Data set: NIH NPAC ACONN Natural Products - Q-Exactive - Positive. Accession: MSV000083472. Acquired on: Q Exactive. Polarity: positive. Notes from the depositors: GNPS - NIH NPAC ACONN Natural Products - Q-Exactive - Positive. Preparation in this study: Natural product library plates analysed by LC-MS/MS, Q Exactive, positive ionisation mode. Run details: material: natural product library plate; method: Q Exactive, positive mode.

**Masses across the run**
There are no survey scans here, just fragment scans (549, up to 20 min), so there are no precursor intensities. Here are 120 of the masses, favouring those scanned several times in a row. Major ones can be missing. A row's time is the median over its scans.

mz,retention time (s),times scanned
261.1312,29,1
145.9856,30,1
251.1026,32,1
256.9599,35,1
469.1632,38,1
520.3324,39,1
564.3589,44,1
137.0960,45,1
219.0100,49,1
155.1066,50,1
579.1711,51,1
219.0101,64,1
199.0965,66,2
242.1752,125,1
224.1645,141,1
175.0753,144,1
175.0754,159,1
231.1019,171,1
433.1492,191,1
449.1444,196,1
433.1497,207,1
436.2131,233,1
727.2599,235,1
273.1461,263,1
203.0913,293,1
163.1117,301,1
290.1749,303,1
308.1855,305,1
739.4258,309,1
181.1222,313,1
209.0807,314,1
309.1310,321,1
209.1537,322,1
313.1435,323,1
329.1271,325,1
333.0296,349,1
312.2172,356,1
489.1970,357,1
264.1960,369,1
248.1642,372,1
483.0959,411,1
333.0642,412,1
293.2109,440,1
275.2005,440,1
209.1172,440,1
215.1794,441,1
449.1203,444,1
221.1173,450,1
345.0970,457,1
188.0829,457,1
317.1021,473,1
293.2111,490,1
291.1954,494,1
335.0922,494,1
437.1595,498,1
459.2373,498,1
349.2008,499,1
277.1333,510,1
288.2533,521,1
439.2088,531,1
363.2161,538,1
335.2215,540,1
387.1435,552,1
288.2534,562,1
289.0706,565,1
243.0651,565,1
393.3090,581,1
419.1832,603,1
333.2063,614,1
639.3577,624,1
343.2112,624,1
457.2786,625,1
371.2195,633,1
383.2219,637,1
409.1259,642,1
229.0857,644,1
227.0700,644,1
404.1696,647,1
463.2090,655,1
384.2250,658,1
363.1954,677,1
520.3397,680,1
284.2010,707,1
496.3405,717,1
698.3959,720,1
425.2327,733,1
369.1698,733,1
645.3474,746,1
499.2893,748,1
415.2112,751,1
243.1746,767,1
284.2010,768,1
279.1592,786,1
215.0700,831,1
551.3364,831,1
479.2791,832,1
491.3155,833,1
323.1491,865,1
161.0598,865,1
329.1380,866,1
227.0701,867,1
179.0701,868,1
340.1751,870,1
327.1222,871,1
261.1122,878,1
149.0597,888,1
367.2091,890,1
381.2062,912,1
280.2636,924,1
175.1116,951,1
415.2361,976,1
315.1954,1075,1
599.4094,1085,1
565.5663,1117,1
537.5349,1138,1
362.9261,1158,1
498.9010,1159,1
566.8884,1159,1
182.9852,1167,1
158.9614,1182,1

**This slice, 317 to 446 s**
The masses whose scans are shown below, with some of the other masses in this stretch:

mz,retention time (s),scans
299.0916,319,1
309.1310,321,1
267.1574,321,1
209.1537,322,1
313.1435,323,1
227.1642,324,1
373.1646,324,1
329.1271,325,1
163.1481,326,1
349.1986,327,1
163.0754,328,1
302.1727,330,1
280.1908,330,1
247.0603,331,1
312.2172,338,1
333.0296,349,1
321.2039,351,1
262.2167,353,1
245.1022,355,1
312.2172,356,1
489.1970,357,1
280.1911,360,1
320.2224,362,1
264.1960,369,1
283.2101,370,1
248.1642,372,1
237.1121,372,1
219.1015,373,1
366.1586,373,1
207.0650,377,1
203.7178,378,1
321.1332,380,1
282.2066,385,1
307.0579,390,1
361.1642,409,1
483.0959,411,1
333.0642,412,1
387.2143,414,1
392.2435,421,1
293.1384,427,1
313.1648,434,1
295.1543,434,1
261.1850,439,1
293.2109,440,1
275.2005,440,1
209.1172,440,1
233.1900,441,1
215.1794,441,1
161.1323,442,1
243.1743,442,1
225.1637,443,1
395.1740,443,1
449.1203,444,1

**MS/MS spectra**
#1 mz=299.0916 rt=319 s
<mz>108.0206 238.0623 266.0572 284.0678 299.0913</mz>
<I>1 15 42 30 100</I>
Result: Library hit: 5-hydroxy-6,7-dimethoxyflavone; C17H14O5; [M+H]+; COc1c(OC)cc2oc(-c3ccccc3)cc(=O)c2c1O. Class: Phenylpropanoids and polyketides > Flavonoids.
Peak formulas, by exact mass: 299.0913 precursor; 284.0678 C16H12O5+•; 266.0572 C16H10O4+•; 238.0623 C15H10O3+•

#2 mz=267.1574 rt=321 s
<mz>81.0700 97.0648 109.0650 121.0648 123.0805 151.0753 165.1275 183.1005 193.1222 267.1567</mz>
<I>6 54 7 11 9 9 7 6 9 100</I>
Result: Fragments with one fitting formula: 165.1275 C11H17O+, 123.0805 C8H11O+, 121.0648 C8H9O+, 109.0650 C7H9O+, 97.0648 C6H9O+, 81.0700 C6H9+. Formula: undetermined. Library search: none.

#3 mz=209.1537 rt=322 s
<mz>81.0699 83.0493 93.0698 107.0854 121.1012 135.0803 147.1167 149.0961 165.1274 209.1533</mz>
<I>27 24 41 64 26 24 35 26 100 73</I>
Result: Ion formula C13H21O2+; adduct and structure open. Estimated probability 1.00.
Peak formulas, by exact mass: 209.1533 precursor; 165.1274 C11H17O+; 149.0961 C10H13O+; 147.1167 C11H15+; 135.0803 C9H11O+; 121.1012 C9H13+; 107.0854 C8H11+; 93.0698 C7H9+; 83.0493 C5H7O+; 81.0699 C6H9+

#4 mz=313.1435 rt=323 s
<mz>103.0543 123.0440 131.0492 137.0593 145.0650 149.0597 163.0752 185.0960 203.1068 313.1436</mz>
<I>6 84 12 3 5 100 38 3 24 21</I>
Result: Ion formula C19H21O4+; adduct and structure open. Estimated probability 1.00.
Peak formulas, by exact mass: 313.1436 precursor; 203.1068 C13H15O2+; 163.0752 C10H11O2+; 149.0597 C9H9O2+; 145.0650 C10H9O+; 131.0492 C9H7O+; 123.0440 C7H7O2+; 103.0543 C8H7+

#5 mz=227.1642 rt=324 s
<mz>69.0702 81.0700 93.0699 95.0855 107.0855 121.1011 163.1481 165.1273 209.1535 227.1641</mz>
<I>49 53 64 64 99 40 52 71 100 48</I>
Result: Likely formula C13H22O3 ([M+H]+, ion C13H23O3+). Estimated probability 0.85.
Peak formulas, by exact mass: 227.1641 precursor; 209.1535 C13H21O2+; 165.1273 C11H17O+; 163.1481 C12H19+; 121.1011 C9H13+; 107.0855 C8H11+; 95.0855 C7H11+; 93.0699 C7H9+; 81.0700 C6H9+; 69.0702 C5H9+

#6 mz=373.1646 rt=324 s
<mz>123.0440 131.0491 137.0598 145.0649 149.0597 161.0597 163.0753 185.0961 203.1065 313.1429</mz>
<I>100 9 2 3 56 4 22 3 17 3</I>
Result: Ion formula C21H25O6+; adduct and structure open. Estimated probability 0.97.
Peak formulas, by exact mass: 203.1065 C13H15O2+; 163.0753 C10H11O2+; 161.0597 C10H9O2+; 149.0597 C9H9O2+; 131.0491 C9H7O+; 123.0440 C7H7O2+

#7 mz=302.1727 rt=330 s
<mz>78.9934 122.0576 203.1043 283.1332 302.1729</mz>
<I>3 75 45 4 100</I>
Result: Ion formula C16H25NNaO3+; adduct and structure open. Estimated probability 0.94.
Peak formulas, by exact mass: 302.1729 precursor; 203.1043 C11H16NaO2+; 122.0576 C5H9NNaO+

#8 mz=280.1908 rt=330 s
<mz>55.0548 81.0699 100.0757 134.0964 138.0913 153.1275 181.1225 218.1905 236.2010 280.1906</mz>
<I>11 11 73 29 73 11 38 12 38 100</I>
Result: Ion formula C16H26NO3+; adduct and structure open. Estimated probability 0.99.
Peak formulas, by exact mass: 280.1906 precursor; 236.2010 C15H26NO+; 218.1905 C15H24N+; 181.1225 C11H17O2+; 153.1275 C10H17O+; 138.0913 C8H12NO+; 134.0964 C9H12N+; 100.0757 C5H10NO+; 81.0699 C6H9+; 55.0548 C4H7+

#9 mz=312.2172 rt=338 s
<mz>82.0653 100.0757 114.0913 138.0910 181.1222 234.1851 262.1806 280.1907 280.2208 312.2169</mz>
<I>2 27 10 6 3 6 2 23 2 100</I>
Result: Ion formula C17H30NO4+; adduct and structure open. Estimated probability 0.93.
Peak formulas, by exact mass: 312.2169 precursor; 280.1907 C16H26NO3+; 262.1806 C16H24NO2+; 234.1851 C15H24NO+; 181.1222 C11H17O2+; 138.0910 C8H12NO+; 114.0913 C6H12NO+; 100.0757 C5H10NO+; 82.0653 C5H8N+

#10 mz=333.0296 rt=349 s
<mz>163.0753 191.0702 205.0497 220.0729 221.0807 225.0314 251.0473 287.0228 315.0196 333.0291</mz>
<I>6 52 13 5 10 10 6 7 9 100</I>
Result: [M+H]+, C14H14Cl2O5, COc1cc(OC)c2c(=O)oc(CC(O)C(Cl)Cl)cc2c1, 3-(3,3-dichloro-2-hydroxypropyl)-6,8-dimethoxyisochromen-1-one [level 2] Regioisomers cannot be ruled out by MS2. Class: Phenylpropanoids and polyketides / Isocoumarins and derivatives.
Peak formulas, by exact mass: 333.0291 precursor; 315.0196 C14H13Cl2O4+; 287.0228 C13H13Cl2O3+; 251.0473 C13H12ClO3+; 225.0314 C11H10ClO3+; 221.0807 C12H13O4+ from *Cc1cc2cc(OC)cc(OC)c2c(=O)o1; 205.0497 C11H9O4+ from *c1cc2cc(OC)cc(OC)c2c(=O)o1; 191.0702 C11H11O3+; 163.0753 C10H11O2+

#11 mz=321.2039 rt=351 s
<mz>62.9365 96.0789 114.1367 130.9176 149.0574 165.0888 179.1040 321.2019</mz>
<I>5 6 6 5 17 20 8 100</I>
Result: Ion formula probably C17H30NaO4+. Estimated probability 0.50.
Peak formulas, by exact mass: 321.2019 precursor; 179.1040 C9H16NaO2+; 165.0888 C8H14NaO2+; 149.0574 C7H10NaO2+

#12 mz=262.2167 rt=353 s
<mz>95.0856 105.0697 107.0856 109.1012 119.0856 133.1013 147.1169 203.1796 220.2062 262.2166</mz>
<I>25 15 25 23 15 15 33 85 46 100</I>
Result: Ion formula C17H28NO+; adduct and structure open. Estimated probability 0.99.
Peak formulas, by exact mass: 262.2166 precursor; 220.2062 C15H26N+; 203.1796 C15H23+; 147.1169 C11H15+; 133.1013 C10H13+; 119.0856 C9H11+; 109.1012 C8H13+; 107.0856 C8H11+; 105.0697 C8H9+; 95.0856 C7H11+

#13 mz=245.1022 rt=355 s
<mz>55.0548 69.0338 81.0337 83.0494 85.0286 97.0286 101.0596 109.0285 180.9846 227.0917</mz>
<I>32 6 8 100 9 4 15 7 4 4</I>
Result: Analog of 2-methyl-3-[(2S,3R,4S,5S,6R)-3,4,5-trihydroxy-6-(hydroxymethyl)oxan-2-yl]oxypyran-4-one (Cc1occc(=O)c1OC1OC(CO)C(O)C(O)C1O); mass difference -43.9898, -CO2. So [M+H]+ of C11H16O6. The scaffold is a hypothesis.
Peak formulas, by exact mass: 109.0285 C6H5O2+; 101.0596 C5H9O2+; 97.0286 C5H5O2+; 85.0286 C4H5O2+; 83.0494 C5H7O+; 81.0337 C5H5O+; 69.0338 C4H5O+

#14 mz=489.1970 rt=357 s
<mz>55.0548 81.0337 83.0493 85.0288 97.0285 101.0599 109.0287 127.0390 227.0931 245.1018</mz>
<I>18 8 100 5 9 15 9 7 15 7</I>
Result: Appears at about the same time as scan 13, and the two masses fit one molecule, C11H16O6, as [M+H]+ there and [2M+H]+ here. So this ion is probably C22H33O12+.
Peak formulas, by exact mass: 245.1018 C11H17O6+; 127.0390 C6H7O3+; 109.0287 C6H5O2+; 101.0599 C5H9O2+; 97.0285 C5H5O2+; 85.0288 C4H5O2+; 83.0493 C5H7O+; 81.0337 C5H5O+; 55.0548 C4H7+

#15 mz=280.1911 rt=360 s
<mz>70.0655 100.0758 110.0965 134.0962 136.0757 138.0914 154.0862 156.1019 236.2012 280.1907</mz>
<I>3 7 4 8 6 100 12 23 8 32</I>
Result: Ion formula C16H26NO3+; adduct and structure open. Estimated probability 0.99.
Peak formulas, by exact mass: 280.1907 precursor; 236.2012 C15H26NO+; 156.1019 C8H14NO2+; 154.0862 C8H12NO2+; 138.0914 C8H12NO+; 136.0757 C8H10NO+; 134.0962 C9H12N+; 110.0965 C7H12N+; 100.0758 C5H10NO+

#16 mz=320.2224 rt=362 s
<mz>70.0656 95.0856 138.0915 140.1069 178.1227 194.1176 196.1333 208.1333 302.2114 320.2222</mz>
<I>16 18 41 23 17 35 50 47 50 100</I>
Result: Ion formula C19H30NO3+; adduct and structure open. Estimated probability 1.00.
Candidates for C19H29NO3 [M+H]+, with the chance of each: 0.15 CCCC1(O)C(=O)C(C)C(=O)N=C1C=CC(C)CC=CC(C)C; 0.09 Iromycin E, CCCC1=C(CC=C(C)CC=CC(C)C)N=C(O)C(C)(O)C1=O; 0.76 something else
Peak formulas, by exact mass: 320.2222 precursor; 302.2114 C19H28NO2+; 208.1333 C12H18NO2+; 196.1333 C11H18NO2+; 194.1176 C11H16NO2+; 178.1227 C11H16NO+; 140.1069 C8H14NO+; 138.0915 C8H12NO+; 95.0856 C7H11+; 70.0656 C4H8N+

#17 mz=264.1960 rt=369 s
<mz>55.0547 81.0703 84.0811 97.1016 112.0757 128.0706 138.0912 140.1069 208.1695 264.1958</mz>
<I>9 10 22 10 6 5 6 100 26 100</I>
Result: Ion formula C16H26NO2+; adduct and structure open. Estimated probability 1.00.
Candidates for C16H27NO3 [M+H-H2O]+, with the chance of each: 0.12 CC=CCCCCC(=O)C(C)C(=O)N1CCCC1CO; 0.88 something else
Peak formulas, by exact mass: 264.1958 precursor; 208.1695 C13H22NO+; 140.1069 C8H14NO+; 138.0912 C8H12NO+; 128.0706 C6H10NO2+; 112.0757 C6H10NO+; 97.1016 C7H13+; 84.0811 C5H10N+; 81.0703 C6H9+; 55.0547 C4H7+

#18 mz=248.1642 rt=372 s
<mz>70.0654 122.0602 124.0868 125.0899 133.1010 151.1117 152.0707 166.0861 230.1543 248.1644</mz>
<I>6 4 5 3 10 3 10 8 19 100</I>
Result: Ion formula C15H22NO2+; adduct and structure open. Estimated probability 0.99.
Peak formulas, by exact mass: 248.1644 precursor; 230.1543 C15H20NO+; 166.0861 C9H12NO2+; 152.0707 C8H10NO2+; 151.1117 C10H15O+; 133.1010 C10H13+; 122.0602 C7H8NO+; 70.0654 C4H8N+

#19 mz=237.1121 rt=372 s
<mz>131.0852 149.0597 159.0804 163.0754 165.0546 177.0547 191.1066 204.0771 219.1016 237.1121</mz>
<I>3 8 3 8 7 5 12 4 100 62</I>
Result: Ion formula C13H17O4+; adduct and structure open. Estimated probability 1.00.
Peak formulas, by exact mass: 237.1121 precursor; 219.1016 C13H15O3+; 191.1066 C12H15O2+; 177.0547 C10H9O3+; 165.0546 C9H9O3+; 163.0754 C10H11O2+; 149.0597 C9H9O2+

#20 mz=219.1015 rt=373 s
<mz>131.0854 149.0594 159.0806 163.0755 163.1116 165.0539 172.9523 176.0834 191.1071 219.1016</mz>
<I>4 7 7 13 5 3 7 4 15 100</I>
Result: Ion formula C13H15O3+; adduct and structure open. Estimated probability 0.99.
Peak formulas, by exact mass: 219.1016 precursor; 191.1071 C12H15O2+; 176.0834 C11H12O2+•; 165.0539 C9H9O3+; 163.1116 C11H15O+; 163.0755 C10H11O2+; 159.0806 C11H11O+; 149.0594 C9H9O2+; 131.0854 C10H11+

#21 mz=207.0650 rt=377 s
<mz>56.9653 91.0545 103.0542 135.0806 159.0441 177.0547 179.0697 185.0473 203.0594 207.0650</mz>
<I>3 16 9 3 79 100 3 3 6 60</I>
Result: Ion formula C11H11O4+; adduct and structure open. Estimated probability 1.00.
Peak formulas, by exact mass: 207.0650 precursor; 177.0547 C10H9O3+; 159.0441 C10H7O2+; 103.0542 C8H7+; 91.0545 C7H7+

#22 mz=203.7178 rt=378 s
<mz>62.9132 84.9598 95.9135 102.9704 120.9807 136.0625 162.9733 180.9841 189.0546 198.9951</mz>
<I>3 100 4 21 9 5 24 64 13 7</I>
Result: Reads as inorganic or metal-containing ion. Estimated probability 0.65.

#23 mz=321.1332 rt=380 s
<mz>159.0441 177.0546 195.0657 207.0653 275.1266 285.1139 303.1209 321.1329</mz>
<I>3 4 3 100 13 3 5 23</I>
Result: Level 2: mycophenolic acid | C17H20O6 | [M+H]+ | COc1c(C)c2c(c(O)c1CC=C(C)CCC(=O)O)C(=O)OC2. (Organoheterocyclic compounds / Isocoumarans).
Peak formulas, by exact mass: 321.1329 precursor; 207.0653 C11H11O4+ from *Cc1c(O)c2c(c(C)c1OC)COC2=O; 195.0657 C10H11O4+ from *c1c(O)c2c(c(C)c1OC)COC2=O; 177.0546 C10H9O3+; 159.0441 C10H7O2+

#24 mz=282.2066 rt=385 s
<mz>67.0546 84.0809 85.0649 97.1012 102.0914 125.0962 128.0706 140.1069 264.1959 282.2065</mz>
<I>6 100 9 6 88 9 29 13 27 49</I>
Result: Level 2: 1-[2-(hydroxymethyl)pyrrolidin-1-yl]-2-methyldec-8-ene-1,3-dione | C16H27NO3 | [M+H]+ | C(=CC)CCCCC(=O)C(C)C(=O)N1CCCC1CO Stereochemistry is not determined. Belongs to Organoheterocyclic compounds / Pyrrolidines.
Peak formulas, by exact mass: 282.2065 precursor; 264.1959 C16H26NO2+; 140.1069 C8H14NO+; 128.0706 C6H10NO2+ from *C(=O)N1CCCC1CO; 125.0962 C8H13O+ from *C(=O)CCCCC=CC; 102.0914 C5H12NO+ from *N1CCCC1CO; 97.1012 C7H13+ from *CCCCC=CC; 85.0649 C5H9O+; 84.0809 C5H10N+; 67.0546 C5H7+

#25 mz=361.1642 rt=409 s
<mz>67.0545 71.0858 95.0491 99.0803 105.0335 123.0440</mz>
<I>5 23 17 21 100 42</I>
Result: Ion formula C20H25O6+; adduct and structure open. Estimated probability 0.99. Likely class: Benzene and substituted derivatives.
Peak formulas, by exact mass: 123.0440 C7H7O2+; 105.0335 C7H5O+; 99.0803 C6H11O+; 95.0491 C6H7O+; 71.0858 C5H11+; 67.0545 C5H7+

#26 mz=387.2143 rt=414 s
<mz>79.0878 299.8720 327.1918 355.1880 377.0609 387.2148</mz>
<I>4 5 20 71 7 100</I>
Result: Ion formula C21H32NaO5+; adduct and structure open. Estimated probability 0.95.
Candidates for C21H32O5 [M+Na]+, with the chance of each: 0.11 COC1CCC2(C)C(=CC(O)C3C2OCC2(C)C(OC(C)=O)CCC32)C1; 0.89 something else
Peak formulas, by exact mass: 387.2148 precursor; 355.1880 C20H28NaO4+; 327.1918 C19H28NaO3+

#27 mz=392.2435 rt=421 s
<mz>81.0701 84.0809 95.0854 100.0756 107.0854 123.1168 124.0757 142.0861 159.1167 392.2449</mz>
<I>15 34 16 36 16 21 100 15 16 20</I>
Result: Ion formula probably C22H34NO5+. Estimated probability 0.50.
Peak formulas, by exact mass: 392.2449 precursor; 159.1167 C12H15+; 142.0861 C7H12NO2+; 124.0757 C7H10NO+; 123.1168 C9H15+; 107.0854 C8H11+; 100.0756 C5H10NO+; 95.0854 C7H11+; 84.0809 C5H10N+; 81.0701 C6H9+

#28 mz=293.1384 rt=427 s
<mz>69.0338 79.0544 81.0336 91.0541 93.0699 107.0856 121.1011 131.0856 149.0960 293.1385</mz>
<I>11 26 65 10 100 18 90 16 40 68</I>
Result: Ion formula C16H21O5+; adduct and structure open. Estimated probability 0.99.
Peak formulas, by exact mass: 293.1385 precursor; 149.0960 C10H13O+; 131.0856 C10H11+; 121.1011 C9H13+; 107.0856 C8H11+; 93.0699 C7H9+; 91.0541 C7H7+; 81.0336 C5H5O+; 79.0544 C6H7+; 69.0338 C4H5O+

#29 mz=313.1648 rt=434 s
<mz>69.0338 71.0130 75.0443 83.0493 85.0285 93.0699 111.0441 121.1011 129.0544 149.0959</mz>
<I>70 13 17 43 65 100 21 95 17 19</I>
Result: Likely formula C16H24O6 ([M+H]+, ion C16H25O6+). Estimated probability 0.80.
Candidates for C16H24O6 [M+H]+, with the chance of each: 0.24 C=CC1(C)CCC=C(C)C(=O)OC2C(O)C(C)OC(O1)C2O; 0.09 C=CC1(C)CCC=C(C)C(=O)OC2C(C)OC(O1)C(O)C2O; 0.67 something else
Peak formulas, by exact mass: 149.0959 C10H13O+; 129.0544 C6H9O3+; 121.1011 C9H13+; 111.0441 C6H7O2+; 93.0699 C7H9+; 85.0285 C4H5O2+; 83.0493 C5H7O+; 75.0443 C3H7O2+; 71.0130 C3H3O2+; 69.0338 C4H5O+

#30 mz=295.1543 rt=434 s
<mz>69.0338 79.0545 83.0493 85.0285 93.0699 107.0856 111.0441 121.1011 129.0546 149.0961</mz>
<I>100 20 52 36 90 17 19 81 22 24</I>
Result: Appears at about the same time as scan 29, and the two masses fit one molecule, C16H24O6, as [M+H]+ there and [M+H-H2O]+ here. The ion is then C16H23O5+.
Peak formulas, by exact mass: 149.0961 C10H13O+; 129.0546 C6H9O3+; 121.1011 C9H13+; 111.0441 C6H7O2+; 107.0856 C8H11+; 93.0699 C7H9+; 85.0285 C4H5O2+; 83.0493 C5H7O+; 79.0545 C6H7+; 69.0338 C4H5O+

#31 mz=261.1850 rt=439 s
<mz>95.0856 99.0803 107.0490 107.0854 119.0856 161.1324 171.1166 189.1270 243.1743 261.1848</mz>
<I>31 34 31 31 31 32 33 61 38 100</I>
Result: Ion formula C17H25O2+; adduct and structure open. Estimated probability 0.99.
Peak formulas, by exact mass: 261.1848 precursor; 243.1743 C17H23O+; 189.1270 C13H17O+; 171.1166 C13H15+; 161.1324 C12H17+; 119.0856 C9H11+; 107.0854 C8H11+; 107.0490 C7H7O+; 99.0803 C6H11O+; 95.0856 C7H11+

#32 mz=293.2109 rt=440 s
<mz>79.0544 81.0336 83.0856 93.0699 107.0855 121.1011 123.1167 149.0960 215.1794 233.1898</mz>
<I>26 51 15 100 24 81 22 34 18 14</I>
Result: Ion formula C18H29O3+; adduct and structure open. Estimated probability 1.00.
Peak formulas, by exact mass: 233.1898 C16H25O+; 215.1794 C16H23+; 149.0960 C10H13O+; 123.1167 C9H15+; 121.1011 C9H13+; 107.0855 C8H11+; 93.0699 C7H9+; 83.0856 C6H11+; 81.0336 C5H5O+; 79.0544 C6H7+

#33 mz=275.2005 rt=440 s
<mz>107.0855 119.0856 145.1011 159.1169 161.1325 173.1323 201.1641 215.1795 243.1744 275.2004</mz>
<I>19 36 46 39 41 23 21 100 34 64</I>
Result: Ion formula C18H27O2+; adduct and structure open. Estimated probability 0.99.
Peak formulas, by exact mass: 275.2004 precursor; 243.1744 C17H23O+; 215.1795 C16H23+; 201.1641 C15H21+; 173.1323 C13H17+; 161.1325 C12H17+; 159.1169 C12H15+; 145.1011 C11H13+; 119.0856 C9H11+; 107.0855 C8H11+

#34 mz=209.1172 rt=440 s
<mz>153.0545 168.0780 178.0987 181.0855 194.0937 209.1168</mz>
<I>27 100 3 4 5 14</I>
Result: Ion formula C12H17O3+; adduct and structure open. Estimated probability 1.00. Likely class: Phenol ethers.
Peak formulas, by exact mass: 209.1168 precursor; 168.0780 C9H12O3+•; 153.0545 C8H9O3+

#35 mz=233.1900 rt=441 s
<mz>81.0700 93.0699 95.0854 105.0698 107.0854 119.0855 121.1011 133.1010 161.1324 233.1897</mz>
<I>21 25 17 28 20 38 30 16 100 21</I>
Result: Ion formula C16H25O+; adduct and structure open. Estimated probability 1.00.
Peak formulas, by exact mass: 233.1897 precursor; 161.1324 C12H17+; 133.1010 C10H13+; 121.1011 C9H13+; 119.0855 C9H11+; 107.0854 C8H11+; 105.0698 C8H9+; 95.0854 C7H11+; 93.0699 C7H9+; 81.0700 C6H9+

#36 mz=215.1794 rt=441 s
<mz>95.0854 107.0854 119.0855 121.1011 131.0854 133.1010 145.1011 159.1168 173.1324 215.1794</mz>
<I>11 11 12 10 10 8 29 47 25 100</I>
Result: Ion formula C16H23+; adduct and structure open. Estimated probability 1.00.
Peak formulas, by exact mass: 215.1794 precursor; 173.1324 C13H17+; 159.1168 C12H15+; 145.1011 C11H13+; 133.1010 C10H13+; 131.0854 C10H11+; 121.1011 C9H13+; 119.0855 C9H11+; 107.0854 C8H11+; 95.0854 C7H11+

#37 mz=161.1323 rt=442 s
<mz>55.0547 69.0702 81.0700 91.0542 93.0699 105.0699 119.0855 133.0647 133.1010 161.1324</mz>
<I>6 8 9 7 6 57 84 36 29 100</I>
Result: Ion formula C12H17+; adduct and structure open. Estimated probability 1.00.
Candidates for C12H18O [M+H-H2O]+, with the chance of each: 0.07 1-ethenyl-2-methyl-5-prop-1-en-2-ylcyclohex-2-en-1-ol, C=CC1(O)CC(C(=C)C)CC=C1C; 0.07 CC1(C)C2CC=C(C3(O)CC3)C1C2; 0.04 3-(6,6-dimethyl-2-bicyclo[3.1.1]hept-2-enyl)prop-2-en-1-ol, CC1(C)C2CC=C(C=CCO)C1C2; 0.03 4,7-dimethyl-2,3,4,4a,5,6-hexahydronaphthalen-2-ol, CC1=CC2=CC(O)CC(C)C2CC1; 0.79 something else
Peak formulas, by exact mass: 161.1324 precursor; 133.1010 C10H13+; 119.0855 C9H11+; 105.0699 C8H9+; 93.0699 C7H9+; 91.0542 C7H7+; 81.0700 C6H9+; 69.0702 C5H9+; 55.0547 C4H7+

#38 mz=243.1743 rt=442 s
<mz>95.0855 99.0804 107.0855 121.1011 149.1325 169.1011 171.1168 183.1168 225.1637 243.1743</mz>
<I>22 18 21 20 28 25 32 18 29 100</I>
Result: Ion formula C17H23O+; adduct and structure open. Estimated probability 0.98.
Peak formulas, by exact mass: 243.1743 precursor; 225.1637 C17H21+; 183.1168 C14H15+; 171.1168 C13H15+; 169.1011 C13H13+; 149.1325 C11H17+; 121.1011 C9H13+; 107.0855 C8H11+; 99.0804 C6H11O+; 95.0855 C7H11+

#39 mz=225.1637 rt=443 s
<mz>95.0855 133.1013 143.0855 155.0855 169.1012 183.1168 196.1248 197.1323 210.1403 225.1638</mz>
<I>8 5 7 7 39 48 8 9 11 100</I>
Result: Ion formula C17H21+; adduct and structure open. Estimated probability 1.00.
Peak formulas, by exact mass: 225.1638 precursor; 210.1403 C16H18+•; 197.1323 C15H17+; 196.1248 C15H16+•; 183.1168 C14H15+; 169.1012 C13H13+; 155.0855 C12H11+; 143.0855 C11H11+; 133.1013 C10H13+; 95.0855 C7H11+

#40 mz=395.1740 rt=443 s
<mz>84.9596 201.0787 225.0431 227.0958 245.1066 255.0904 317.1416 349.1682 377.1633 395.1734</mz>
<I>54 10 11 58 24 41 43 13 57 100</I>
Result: Losses from the precursor: H2O to 377.1633, CH2O2 to 349.1682. Formula: undetermined. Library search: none.

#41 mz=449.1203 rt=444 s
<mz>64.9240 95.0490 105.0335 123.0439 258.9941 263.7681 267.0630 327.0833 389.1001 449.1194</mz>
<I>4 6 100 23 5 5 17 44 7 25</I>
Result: Likely formula C23H22O8 ([M+Na]+, ion C23H22NaO8+). Estimated probability 0.97. Likely class: Benzene and substituted derivatives.
Candidates for C23H22O8 [M+Na]+, with the chance of each: 0.18 HY-N2634, CC(=O)OC1C(OC(=O)c2ccccc2)C=CC(O)C1(O)COC(=O)c1ccccc1; 0.11 Uvaridacol A, CC(=O)OC1C(COC(=O)c2ccccc2)=CC(O)C(O)C1OC(=O)c1ccccc1; 0.10 Uvaridacol H, CC(=O)OC1C(O)C(OC(=O)c2ccccc2)C=CC1(O)COC(=O)c1ccccc1; 0.05 CC(=O)OC1C(OC(=O)c2ccccc2)C(COC(=O)c2ccccc2)=CC(O)C1O; 0.04 Uvarigranol E, CC(=O)OCC1(O)C(OC(=O)c2ccccc2)C=CC(OC(=O)c2ccccc2)C1O; 0.52 something else
Peak formulas, by exact mass: 449.1194 precursor; 389.1001 C21H18NaO6+; 327.0833 C16H16NaO6+; 267.0630 C14H12NaO4+; 123.0439 C7H7O2+; 105.0335 C7H5O+; 95.0490 C6H7O+

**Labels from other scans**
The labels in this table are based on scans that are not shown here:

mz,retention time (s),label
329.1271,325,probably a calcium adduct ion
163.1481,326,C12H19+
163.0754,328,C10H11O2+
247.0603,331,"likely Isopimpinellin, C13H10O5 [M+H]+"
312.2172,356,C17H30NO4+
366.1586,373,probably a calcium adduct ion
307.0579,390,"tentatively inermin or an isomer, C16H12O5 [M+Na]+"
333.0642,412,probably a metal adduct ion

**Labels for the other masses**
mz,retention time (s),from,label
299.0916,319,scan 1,"putatively 5-hydroxy-6,7-dimethoxyflavone, C17H14O5 [M+H]+"
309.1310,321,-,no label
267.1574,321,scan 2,no label
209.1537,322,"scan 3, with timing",probably [M+H-H2O]+ of the molecule that gives 227.1642 (C13H22O3)
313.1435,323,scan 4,C19H21O4+
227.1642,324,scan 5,probably C13H22O3 [M+H]+
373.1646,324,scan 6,C21H25O6+
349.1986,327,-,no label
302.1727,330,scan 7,C16H25NNaO3+
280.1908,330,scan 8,C16H26NO3+
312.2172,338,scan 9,C17H30NO4+
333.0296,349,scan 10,"putatively 3-(3,3-dichloro-2-hydroxypropyl)-6,8-dimethoxyisochromen-1-one, C14H14Cl2O5 [M+H]+"
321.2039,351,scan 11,tentatively C17H30NaO4+
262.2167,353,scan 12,C17H28NO+
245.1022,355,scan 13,probably C11H16O6 [M+H]+
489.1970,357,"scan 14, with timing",probably [2M+H]+ of the molecule that gives 245.1022 (C11H16O6)
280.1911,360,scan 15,C16H26NO3+
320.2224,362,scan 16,C19H30NO3+
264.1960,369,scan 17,C16H26NO2+
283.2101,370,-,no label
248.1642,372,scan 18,C15H22NO2+
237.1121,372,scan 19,C13H17O4+
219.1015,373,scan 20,C13H15O3+
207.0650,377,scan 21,C11H11O4+
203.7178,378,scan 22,probably an inorganic or metal-containing ion
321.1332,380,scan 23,"putatively mycophenolic acid, C17H20O6 [M+H]+"
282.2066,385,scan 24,"putatively 1-[2-(hydroxymethyl)pyrrolidin-1-yl]-2-methyldec-8-ene-1,3-dione, C16H27NO3 [M+H]+"
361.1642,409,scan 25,C20H25O6+
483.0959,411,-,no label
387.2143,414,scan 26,C21H32NaO5+
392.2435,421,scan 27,tentatively C22H34NO5+
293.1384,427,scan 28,C16H21O5+
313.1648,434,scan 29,probably C16H24O6 [M+H]+
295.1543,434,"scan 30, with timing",probably [M+H-H2O]+ of the molecule that gives 313.1648 (C16H24O6)
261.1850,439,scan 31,C17H25O2+
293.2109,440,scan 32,C18H29O3+
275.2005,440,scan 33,C18H27O2+
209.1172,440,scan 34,C12H17O3+
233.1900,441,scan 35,C16H25O+
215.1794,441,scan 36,C16H23+
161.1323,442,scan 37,C12H17+
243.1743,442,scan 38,C17H23O+
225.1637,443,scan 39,C17H21+
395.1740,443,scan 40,no label
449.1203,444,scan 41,probably C23H22O8 [M+Na]+

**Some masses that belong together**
- At 324 s, 2 masses probably come from one molecule, C13H22O3: 227.1642 [M+H]+ and 209.1537 [M+H-H2O]+.
- At 355 s, 2 masses probably come from one molecule, C11H16O6: 245.1022 [M+H]+ and 489.1970 [2M+H]+.
- At 434 s, 2 masses probably come from one molecule, C16H24O6: 313.1648 [M+H]+ and 295.1543 [M+H-H2O]+.